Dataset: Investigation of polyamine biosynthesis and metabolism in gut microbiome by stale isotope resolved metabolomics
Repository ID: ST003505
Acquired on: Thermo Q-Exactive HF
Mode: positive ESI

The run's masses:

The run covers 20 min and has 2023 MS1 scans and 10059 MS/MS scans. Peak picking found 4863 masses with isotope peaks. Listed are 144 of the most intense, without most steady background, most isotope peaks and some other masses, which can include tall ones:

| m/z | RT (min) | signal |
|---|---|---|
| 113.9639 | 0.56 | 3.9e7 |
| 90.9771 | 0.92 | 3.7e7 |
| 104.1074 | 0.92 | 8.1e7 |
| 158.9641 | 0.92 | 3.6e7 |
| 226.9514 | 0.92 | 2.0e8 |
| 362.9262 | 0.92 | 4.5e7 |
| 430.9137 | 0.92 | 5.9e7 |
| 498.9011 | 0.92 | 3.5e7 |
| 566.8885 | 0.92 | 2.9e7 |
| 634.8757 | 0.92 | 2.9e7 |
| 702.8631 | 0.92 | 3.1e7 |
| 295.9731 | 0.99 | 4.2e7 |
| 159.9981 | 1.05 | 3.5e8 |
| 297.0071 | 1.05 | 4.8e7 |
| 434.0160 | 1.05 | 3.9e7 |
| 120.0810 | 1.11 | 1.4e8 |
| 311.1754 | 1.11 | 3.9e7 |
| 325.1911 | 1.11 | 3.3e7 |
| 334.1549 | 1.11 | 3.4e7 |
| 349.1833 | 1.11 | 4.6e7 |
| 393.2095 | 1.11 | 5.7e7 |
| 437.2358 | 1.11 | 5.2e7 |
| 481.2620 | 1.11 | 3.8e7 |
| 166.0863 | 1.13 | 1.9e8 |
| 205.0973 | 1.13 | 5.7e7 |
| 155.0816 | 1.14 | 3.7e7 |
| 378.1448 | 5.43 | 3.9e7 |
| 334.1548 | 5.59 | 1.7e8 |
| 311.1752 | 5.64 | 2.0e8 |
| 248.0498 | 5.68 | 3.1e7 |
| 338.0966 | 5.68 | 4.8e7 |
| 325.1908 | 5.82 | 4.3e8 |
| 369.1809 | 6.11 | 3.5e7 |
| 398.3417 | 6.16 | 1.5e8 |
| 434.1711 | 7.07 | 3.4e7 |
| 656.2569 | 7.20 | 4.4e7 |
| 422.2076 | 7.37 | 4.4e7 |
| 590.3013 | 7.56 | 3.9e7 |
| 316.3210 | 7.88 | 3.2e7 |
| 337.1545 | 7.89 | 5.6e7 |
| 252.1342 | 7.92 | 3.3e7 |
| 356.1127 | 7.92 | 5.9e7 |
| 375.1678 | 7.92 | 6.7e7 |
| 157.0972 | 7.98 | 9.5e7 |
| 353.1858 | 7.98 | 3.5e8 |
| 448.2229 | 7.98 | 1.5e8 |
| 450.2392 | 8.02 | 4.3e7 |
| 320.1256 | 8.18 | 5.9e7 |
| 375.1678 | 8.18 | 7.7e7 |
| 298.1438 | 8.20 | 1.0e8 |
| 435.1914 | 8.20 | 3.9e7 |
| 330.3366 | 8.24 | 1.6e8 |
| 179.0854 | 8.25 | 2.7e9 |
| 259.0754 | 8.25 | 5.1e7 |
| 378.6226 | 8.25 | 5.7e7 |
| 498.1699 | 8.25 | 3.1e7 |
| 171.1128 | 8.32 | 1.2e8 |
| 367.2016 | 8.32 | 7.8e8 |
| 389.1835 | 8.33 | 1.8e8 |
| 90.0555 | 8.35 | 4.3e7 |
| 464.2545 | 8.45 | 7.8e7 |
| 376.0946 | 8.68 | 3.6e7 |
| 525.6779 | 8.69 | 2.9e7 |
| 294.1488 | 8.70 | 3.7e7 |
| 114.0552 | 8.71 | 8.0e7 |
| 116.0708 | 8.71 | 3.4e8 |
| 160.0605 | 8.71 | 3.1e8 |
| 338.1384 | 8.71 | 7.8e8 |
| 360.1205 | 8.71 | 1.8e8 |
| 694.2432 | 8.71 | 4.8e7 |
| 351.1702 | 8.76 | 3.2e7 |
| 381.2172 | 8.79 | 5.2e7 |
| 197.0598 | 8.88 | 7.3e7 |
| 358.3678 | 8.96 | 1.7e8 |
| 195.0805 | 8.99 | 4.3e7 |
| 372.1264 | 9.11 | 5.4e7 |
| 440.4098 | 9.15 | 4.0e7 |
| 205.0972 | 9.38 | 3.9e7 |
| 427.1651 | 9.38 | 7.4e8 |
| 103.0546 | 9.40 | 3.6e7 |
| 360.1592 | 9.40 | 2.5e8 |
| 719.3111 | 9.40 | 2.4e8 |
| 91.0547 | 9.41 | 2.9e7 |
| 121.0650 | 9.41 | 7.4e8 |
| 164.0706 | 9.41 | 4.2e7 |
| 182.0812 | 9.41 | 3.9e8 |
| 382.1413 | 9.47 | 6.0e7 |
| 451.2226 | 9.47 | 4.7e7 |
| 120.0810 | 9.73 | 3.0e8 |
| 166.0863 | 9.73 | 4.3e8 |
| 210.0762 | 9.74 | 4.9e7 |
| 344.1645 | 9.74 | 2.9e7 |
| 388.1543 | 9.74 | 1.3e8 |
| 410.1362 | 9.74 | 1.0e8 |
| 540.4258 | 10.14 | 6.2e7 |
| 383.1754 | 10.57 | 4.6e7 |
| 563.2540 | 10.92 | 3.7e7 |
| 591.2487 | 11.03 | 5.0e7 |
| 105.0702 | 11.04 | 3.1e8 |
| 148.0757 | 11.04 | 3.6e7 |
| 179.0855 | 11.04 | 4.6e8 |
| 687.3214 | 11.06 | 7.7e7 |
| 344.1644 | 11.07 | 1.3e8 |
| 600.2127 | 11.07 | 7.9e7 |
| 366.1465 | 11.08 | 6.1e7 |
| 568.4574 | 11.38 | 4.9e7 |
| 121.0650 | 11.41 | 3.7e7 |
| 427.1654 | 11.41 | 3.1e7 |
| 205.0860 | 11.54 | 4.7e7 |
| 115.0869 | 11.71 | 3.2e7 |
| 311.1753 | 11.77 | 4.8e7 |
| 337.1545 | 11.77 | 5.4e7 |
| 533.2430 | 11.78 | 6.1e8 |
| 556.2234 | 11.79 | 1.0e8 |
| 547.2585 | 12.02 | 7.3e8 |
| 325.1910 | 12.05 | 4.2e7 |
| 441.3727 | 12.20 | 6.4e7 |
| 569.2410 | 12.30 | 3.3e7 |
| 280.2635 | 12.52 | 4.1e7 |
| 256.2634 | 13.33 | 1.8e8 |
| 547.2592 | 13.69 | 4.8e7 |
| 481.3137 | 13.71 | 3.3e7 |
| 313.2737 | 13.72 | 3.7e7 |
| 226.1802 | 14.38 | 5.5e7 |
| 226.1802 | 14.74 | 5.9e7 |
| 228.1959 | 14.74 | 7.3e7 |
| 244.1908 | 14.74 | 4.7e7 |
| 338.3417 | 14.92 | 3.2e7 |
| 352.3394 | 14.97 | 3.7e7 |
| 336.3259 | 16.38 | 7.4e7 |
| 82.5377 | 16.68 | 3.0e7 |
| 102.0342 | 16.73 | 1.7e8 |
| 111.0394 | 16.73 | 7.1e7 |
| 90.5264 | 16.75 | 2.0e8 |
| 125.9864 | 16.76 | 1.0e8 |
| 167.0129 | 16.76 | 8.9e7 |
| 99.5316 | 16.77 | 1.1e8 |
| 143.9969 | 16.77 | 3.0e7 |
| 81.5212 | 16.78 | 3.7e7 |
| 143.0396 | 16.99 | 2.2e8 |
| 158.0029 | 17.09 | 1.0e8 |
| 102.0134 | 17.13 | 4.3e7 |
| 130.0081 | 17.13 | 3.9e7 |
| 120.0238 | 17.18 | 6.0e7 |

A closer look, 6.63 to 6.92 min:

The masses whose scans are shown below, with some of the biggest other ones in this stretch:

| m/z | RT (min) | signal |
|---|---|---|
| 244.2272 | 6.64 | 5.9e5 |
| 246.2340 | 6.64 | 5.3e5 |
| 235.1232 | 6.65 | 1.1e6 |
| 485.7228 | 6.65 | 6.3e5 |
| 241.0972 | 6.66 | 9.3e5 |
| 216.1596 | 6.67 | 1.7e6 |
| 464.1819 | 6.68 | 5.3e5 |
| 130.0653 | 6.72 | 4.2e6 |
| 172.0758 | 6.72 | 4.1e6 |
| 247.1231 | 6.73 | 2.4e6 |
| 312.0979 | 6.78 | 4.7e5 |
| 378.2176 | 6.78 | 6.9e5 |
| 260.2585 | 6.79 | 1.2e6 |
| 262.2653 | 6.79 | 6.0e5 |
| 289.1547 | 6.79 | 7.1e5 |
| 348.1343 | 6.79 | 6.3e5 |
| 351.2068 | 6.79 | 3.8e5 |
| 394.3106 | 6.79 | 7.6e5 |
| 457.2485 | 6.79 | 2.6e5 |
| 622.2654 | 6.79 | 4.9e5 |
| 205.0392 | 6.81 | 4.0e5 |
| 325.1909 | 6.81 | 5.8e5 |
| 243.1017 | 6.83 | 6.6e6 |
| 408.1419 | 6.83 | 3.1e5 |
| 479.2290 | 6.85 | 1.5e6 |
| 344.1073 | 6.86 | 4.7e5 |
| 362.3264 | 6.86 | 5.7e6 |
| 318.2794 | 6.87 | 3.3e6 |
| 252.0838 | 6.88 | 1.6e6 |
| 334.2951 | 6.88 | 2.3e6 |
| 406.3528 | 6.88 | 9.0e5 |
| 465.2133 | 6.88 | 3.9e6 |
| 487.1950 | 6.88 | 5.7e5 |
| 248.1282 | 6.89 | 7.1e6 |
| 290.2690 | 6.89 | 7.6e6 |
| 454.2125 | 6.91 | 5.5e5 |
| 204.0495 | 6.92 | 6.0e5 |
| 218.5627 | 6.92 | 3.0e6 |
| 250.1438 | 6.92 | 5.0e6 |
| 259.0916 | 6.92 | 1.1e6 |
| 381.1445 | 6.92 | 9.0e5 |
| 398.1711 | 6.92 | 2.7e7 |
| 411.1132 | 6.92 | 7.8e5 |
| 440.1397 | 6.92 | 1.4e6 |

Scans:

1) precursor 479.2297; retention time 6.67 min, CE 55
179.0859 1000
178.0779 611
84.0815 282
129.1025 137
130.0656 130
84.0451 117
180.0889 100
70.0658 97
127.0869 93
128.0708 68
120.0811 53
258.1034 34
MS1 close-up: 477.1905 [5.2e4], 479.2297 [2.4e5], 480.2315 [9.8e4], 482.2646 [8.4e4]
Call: Best ion formula, uncertain: C26H31N4O5+. Estimated probability 0.51.

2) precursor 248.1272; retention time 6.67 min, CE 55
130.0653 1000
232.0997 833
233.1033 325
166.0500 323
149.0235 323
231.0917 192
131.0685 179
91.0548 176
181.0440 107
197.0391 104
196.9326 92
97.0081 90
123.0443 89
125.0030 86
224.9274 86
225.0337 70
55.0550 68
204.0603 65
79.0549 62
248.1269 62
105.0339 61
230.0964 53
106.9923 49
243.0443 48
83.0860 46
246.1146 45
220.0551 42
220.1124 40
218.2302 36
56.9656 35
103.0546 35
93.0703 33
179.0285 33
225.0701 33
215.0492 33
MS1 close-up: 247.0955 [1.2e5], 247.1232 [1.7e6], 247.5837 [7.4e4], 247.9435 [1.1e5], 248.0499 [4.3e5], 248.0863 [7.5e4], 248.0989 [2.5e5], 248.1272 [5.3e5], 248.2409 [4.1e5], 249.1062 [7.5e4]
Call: Best ion formula, uncertain: C17H15N2+. The selected precursor is its M+1 isotope peak. Estimated probability 0.51. The spectrum may be mixed.

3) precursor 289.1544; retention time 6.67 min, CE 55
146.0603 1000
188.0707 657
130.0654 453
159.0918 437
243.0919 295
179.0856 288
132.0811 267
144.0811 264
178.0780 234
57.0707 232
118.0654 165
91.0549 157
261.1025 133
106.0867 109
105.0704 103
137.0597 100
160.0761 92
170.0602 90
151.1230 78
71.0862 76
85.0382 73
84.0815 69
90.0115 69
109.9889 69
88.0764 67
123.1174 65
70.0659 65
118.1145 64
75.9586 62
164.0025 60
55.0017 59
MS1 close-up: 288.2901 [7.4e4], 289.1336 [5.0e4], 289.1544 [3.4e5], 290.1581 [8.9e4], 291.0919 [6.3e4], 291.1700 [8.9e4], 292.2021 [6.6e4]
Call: C16H21N2O3+; most likely C16H20N2O3 as [M+H]+. No structure assigned. Estimated probability 0.91.
Possible structures for C16H20N2O3 [M+H]+ (probability):
  0.27 Trp-C5:0, CCCCC(=O)NC(Cc1c[nH]c2ccccc12)C(=O)O
  0.73 not listed

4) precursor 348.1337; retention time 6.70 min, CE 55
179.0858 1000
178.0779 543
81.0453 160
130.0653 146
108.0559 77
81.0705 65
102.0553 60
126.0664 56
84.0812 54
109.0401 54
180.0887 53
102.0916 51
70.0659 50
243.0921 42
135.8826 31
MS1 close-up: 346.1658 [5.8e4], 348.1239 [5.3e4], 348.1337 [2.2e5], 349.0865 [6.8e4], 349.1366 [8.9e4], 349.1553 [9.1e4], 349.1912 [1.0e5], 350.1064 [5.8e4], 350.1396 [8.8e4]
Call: Fragment formulas: 179.0858 C14H11+, 130.0653 C9H8N+, 108.0559 C5H6N3+, 81.0453 C4H5N2+. Best ion formula, uncertain: C20H18N3O3+. Estimated probability 0.65.

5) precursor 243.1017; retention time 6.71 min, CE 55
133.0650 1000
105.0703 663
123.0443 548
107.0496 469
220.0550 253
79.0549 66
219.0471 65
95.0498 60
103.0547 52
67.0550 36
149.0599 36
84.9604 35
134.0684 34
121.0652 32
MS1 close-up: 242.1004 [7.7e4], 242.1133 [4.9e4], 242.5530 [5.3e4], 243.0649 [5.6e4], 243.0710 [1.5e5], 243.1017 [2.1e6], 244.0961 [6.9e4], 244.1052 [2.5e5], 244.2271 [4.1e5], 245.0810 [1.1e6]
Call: C15H15O3+; most likely C15H14O3 as [M+H]+. No structure assigned. Estimated probability 0.97.

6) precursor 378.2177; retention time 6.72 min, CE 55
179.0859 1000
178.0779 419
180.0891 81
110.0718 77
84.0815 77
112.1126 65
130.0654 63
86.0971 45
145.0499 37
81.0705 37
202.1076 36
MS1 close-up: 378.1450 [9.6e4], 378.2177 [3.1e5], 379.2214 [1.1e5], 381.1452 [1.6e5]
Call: Assigned ions: 179.0859 C14H11+, 110.0718 C5H8N3+. C23H28N3O2+ fits the precursor's mass; [M+H]+ of C23H27N3O2. Structure not assigned.

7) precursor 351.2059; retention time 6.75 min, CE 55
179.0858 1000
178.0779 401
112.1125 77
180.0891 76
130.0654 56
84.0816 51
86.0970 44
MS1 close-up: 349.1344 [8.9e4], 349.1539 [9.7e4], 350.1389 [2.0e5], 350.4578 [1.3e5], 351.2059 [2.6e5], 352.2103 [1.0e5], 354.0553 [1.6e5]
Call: By mass alone: 130.0654 C9H8N+, 112.1125 C7H14N+, 84.0816 C5H10N+. Tentative formulas, best first: C22H27N2O2+, score 0.09.

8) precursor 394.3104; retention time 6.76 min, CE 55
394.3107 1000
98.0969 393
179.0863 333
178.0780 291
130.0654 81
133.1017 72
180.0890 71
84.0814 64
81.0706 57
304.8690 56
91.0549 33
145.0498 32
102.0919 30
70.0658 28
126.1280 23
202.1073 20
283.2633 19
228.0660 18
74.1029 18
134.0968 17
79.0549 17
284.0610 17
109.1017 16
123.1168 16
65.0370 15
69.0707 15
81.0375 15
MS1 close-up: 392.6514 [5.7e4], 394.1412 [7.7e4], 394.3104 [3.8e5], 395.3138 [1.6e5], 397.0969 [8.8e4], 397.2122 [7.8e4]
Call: C27H40NO+; most likely C27H39NO as [M+H]+. No structure assigned. Estimated probability 0.78.

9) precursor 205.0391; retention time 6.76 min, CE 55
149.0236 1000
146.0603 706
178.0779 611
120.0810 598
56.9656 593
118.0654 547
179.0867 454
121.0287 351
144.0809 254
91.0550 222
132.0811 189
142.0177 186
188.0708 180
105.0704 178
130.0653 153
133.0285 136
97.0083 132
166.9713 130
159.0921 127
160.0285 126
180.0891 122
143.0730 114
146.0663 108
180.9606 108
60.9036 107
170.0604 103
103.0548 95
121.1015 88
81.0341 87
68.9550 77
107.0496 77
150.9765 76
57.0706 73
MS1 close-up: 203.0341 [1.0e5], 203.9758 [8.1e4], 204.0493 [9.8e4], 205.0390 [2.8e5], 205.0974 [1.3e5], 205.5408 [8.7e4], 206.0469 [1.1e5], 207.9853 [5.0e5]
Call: By mass alone: 149.0236 C8H5O3+, 130.0653 C9H8N+, 81.0341 C5H5O+. Often a marker: 149.0236 (phthalate), 130.0653 (indole methylene); isomers are possible.

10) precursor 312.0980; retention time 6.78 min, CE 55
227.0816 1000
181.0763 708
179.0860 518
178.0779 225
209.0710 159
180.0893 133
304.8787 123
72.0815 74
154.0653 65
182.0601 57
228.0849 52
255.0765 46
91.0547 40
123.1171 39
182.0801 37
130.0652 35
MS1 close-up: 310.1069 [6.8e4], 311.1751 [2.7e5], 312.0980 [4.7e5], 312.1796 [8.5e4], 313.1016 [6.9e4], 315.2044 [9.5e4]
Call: C16H14N3O4+; most likely C16H13N3O4 as [M+H]+. No structure assigned. Estimated probability 0.96.
Possible structures for C16H13N3O4 [M+H]+ (probability):
  0.17 CC(=O)c1nc(C(=O)NCC(=O)O)cc2c1[nH]c1ccccc12 (in silico)
  0.83 not listed

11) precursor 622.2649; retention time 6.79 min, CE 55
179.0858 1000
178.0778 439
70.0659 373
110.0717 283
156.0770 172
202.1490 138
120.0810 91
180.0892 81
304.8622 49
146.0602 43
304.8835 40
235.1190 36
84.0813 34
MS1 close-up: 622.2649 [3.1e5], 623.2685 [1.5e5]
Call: By mass alone: 156.0770 C6H10N3O2+, 120.0810 C8H10N+, 110.0717 C5H8N3+, 70.0659 C4H8N+. Often a marker: 110.0717 (histidine immonium), 70.0659 (proline immonium); isomers are possible.

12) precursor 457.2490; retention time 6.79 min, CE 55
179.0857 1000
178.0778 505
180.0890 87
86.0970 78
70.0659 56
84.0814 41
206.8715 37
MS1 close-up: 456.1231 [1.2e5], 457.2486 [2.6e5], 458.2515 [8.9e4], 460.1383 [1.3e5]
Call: Best ion formula, uncertain: C29H33N2O3+. Estimated probability 0.54.

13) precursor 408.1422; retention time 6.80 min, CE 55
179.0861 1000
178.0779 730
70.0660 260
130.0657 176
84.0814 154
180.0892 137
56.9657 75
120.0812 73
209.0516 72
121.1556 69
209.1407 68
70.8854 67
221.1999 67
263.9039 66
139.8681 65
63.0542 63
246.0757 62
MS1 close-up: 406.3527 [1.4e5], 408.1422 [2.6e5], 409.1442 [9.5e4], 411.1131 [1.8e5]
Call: By mass alone: 130.0657 C9H8N+, 120.0812 C8H10N+, 84.0814 C5H10N+. Often a marker: 130.0657 (indole methylene), 84.0814 (lysine or pipecolate immonium); isomers are possible.

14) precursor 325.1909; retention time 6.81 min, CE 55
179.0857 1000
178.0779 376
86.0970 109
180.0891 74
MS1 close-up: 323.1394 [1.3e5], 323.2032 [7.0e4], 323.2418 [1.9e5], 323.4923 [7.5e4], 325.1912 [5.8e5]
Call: Peaks explained: 179.0857 C14H11+, 86.0970 C5H12N+. Composition C20H25N2O2+; not identified further. Estimated probability 1.00.

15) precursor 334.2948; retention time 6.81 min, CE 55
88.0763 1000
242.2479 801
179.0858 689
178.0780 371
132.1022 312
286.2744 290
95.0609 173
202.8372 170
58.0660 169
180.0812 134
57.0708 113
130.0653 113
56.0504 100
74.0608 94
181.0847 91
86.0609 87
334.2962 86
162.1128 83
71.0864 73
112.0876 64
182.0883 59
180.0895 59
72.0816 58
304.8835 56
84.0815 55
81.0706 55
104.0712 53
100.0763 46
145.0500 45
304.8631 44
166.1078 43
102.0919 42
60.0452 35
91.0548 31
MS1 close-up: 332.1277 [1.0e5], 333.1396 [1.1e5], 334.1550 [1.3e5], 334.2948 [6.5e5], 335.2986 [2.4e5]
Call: Composition C18H40NO4+; not identified further. Estimated probability 0.94.

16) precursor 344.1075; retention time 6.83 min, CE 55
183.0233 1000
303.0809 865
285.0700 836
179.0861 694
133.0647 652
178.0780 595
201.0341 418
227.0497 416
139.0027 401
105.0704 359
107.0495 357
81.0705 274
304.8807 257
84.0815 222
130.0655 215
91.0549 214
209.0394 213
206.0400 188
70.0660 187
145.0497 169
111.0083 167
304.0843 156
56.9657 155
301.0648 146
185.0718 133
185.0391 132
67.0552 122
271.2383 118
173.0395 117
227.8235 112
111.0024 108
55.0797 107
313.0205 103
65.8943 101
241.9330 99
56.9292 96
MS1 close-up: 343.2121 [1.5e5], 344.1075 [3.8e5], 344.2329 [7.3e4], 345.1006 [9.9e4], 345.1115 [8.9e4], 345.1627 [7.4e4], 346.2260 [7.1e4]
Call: By mass alone: 130.0655 C9H8N+, 107.0495 C7H7O+, 105.0704 C8H9+, 84.0815 C5H10N+, 81.0705 C6H9+. Often a marker: 130.0655 (indole methylene), 84.0815 (lysine or pipecolate immonium); isomers are possible.

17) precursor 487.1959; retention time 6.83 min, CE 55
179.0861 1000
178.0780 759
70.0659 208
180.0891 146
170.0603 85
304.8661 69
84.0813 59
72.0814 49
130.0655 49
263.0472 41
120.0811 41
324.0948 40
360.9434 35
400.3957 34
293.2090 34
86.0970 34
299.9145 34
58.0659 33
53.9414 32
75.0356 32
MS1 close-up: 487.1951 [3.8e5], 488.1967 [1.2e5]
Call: Best ion formula, uncertain: C25H28N4NaO5+. Another ion of the same compound would help confirm this. Estimated probability 0.82.

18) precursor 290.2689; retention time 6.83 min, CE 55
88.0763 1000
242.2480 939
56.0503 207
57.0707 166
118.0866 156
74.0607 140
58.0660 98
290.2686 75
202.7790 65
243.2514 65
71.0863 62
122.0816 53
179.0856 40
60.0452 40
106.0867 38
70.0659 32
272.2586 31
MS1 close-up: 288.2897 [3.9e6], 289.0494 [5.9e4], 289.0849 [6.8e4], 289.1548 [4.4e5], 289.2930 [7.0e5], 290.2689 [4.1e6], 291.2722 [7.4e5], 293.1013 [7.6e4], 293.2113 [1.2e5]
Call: C16H36NO3+; most likely C16H35NO3 as [M+H]+. No structure assigned. Estimated probability 0.88. Class: Organonitrogen compounds.
Possible structures for C16H35NO3 [M+H]+ (probability):
  0.49 N,N-bis(2-hydroxyethyl)dodecan-1-amine oxide, CCCCCCCCCCCC[N+]([O-])(CCO)CCO
  0.51 not listed

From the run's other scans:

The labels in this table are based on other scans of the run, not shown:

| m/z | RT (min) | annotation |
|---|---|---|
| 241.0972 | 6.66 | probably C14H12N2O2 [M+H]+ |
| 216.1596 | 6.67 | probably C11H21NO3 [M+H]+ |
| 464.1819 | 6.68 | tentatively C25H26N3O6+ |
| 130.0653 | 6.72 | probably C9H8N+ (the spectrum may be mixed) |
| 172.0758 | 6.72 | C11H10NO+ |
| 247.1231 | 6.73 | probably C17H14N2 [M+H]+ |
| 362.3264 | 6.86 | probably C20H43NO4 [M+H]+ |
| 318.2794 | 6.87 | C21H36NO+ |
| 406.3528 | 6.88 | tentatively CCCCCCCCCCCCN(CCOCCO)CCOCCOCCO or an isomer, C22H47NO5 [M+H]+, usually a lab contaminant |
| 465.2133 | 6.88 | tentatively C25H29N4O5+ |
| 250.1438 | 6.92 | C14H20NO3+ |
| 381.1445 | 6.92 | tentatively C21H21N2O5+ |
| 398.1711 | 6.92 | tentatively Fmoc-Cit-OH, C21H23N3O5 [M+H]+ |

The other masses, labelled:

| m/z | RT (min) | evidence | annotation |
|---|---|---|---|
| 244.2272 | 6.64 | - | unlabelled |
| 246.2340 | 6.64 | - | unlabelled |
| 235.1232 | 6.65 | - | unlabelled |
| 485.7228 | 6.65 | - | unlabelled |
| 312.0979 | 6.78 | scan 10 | probably C16H13N3O4 [M+H]+ |
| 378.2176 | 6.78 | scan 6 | probably C23H27N3O2 [M+H]+ |
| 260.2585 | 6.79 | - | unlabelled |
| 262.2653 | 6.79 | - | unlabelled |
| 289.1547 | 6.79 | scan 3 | probably C16H20N2O3 [M+H]+ |
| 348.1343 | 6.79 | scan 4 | tentatively C20H18N3O3+ |
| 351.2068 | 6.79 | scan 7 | unlabelled |
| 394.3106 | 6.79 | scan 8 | probably C27H39NO [M+H]+ |
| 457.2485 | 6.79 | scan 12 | tentatively C29H33N2O3+ |
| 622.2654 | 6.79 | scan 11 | unlabelled |
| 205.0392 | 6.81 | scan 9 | unlabelled |
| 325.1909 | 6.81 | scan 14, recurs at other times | C20H25N2O2+ (perhaps background, or a peak's tail) |
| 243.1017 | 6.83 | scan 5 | probably C15H14O3 [M+H]+ |
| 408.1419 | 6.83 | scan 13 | unlabelled |
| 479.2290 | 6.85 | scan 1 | tentatively C26H31N4O5+ |
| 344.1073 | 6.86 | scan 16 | unlabelled |
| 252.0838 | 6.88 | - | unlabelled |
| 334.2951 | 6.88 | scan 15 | C18H40NO4+ |
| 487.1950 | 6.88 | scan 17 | tentatively C25H28N4NaO5+ |
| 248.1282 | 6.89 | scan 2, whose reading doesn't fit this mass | unlabelled |
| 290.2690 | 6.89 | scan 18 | probably C16H35NO3 [M+H]+ |
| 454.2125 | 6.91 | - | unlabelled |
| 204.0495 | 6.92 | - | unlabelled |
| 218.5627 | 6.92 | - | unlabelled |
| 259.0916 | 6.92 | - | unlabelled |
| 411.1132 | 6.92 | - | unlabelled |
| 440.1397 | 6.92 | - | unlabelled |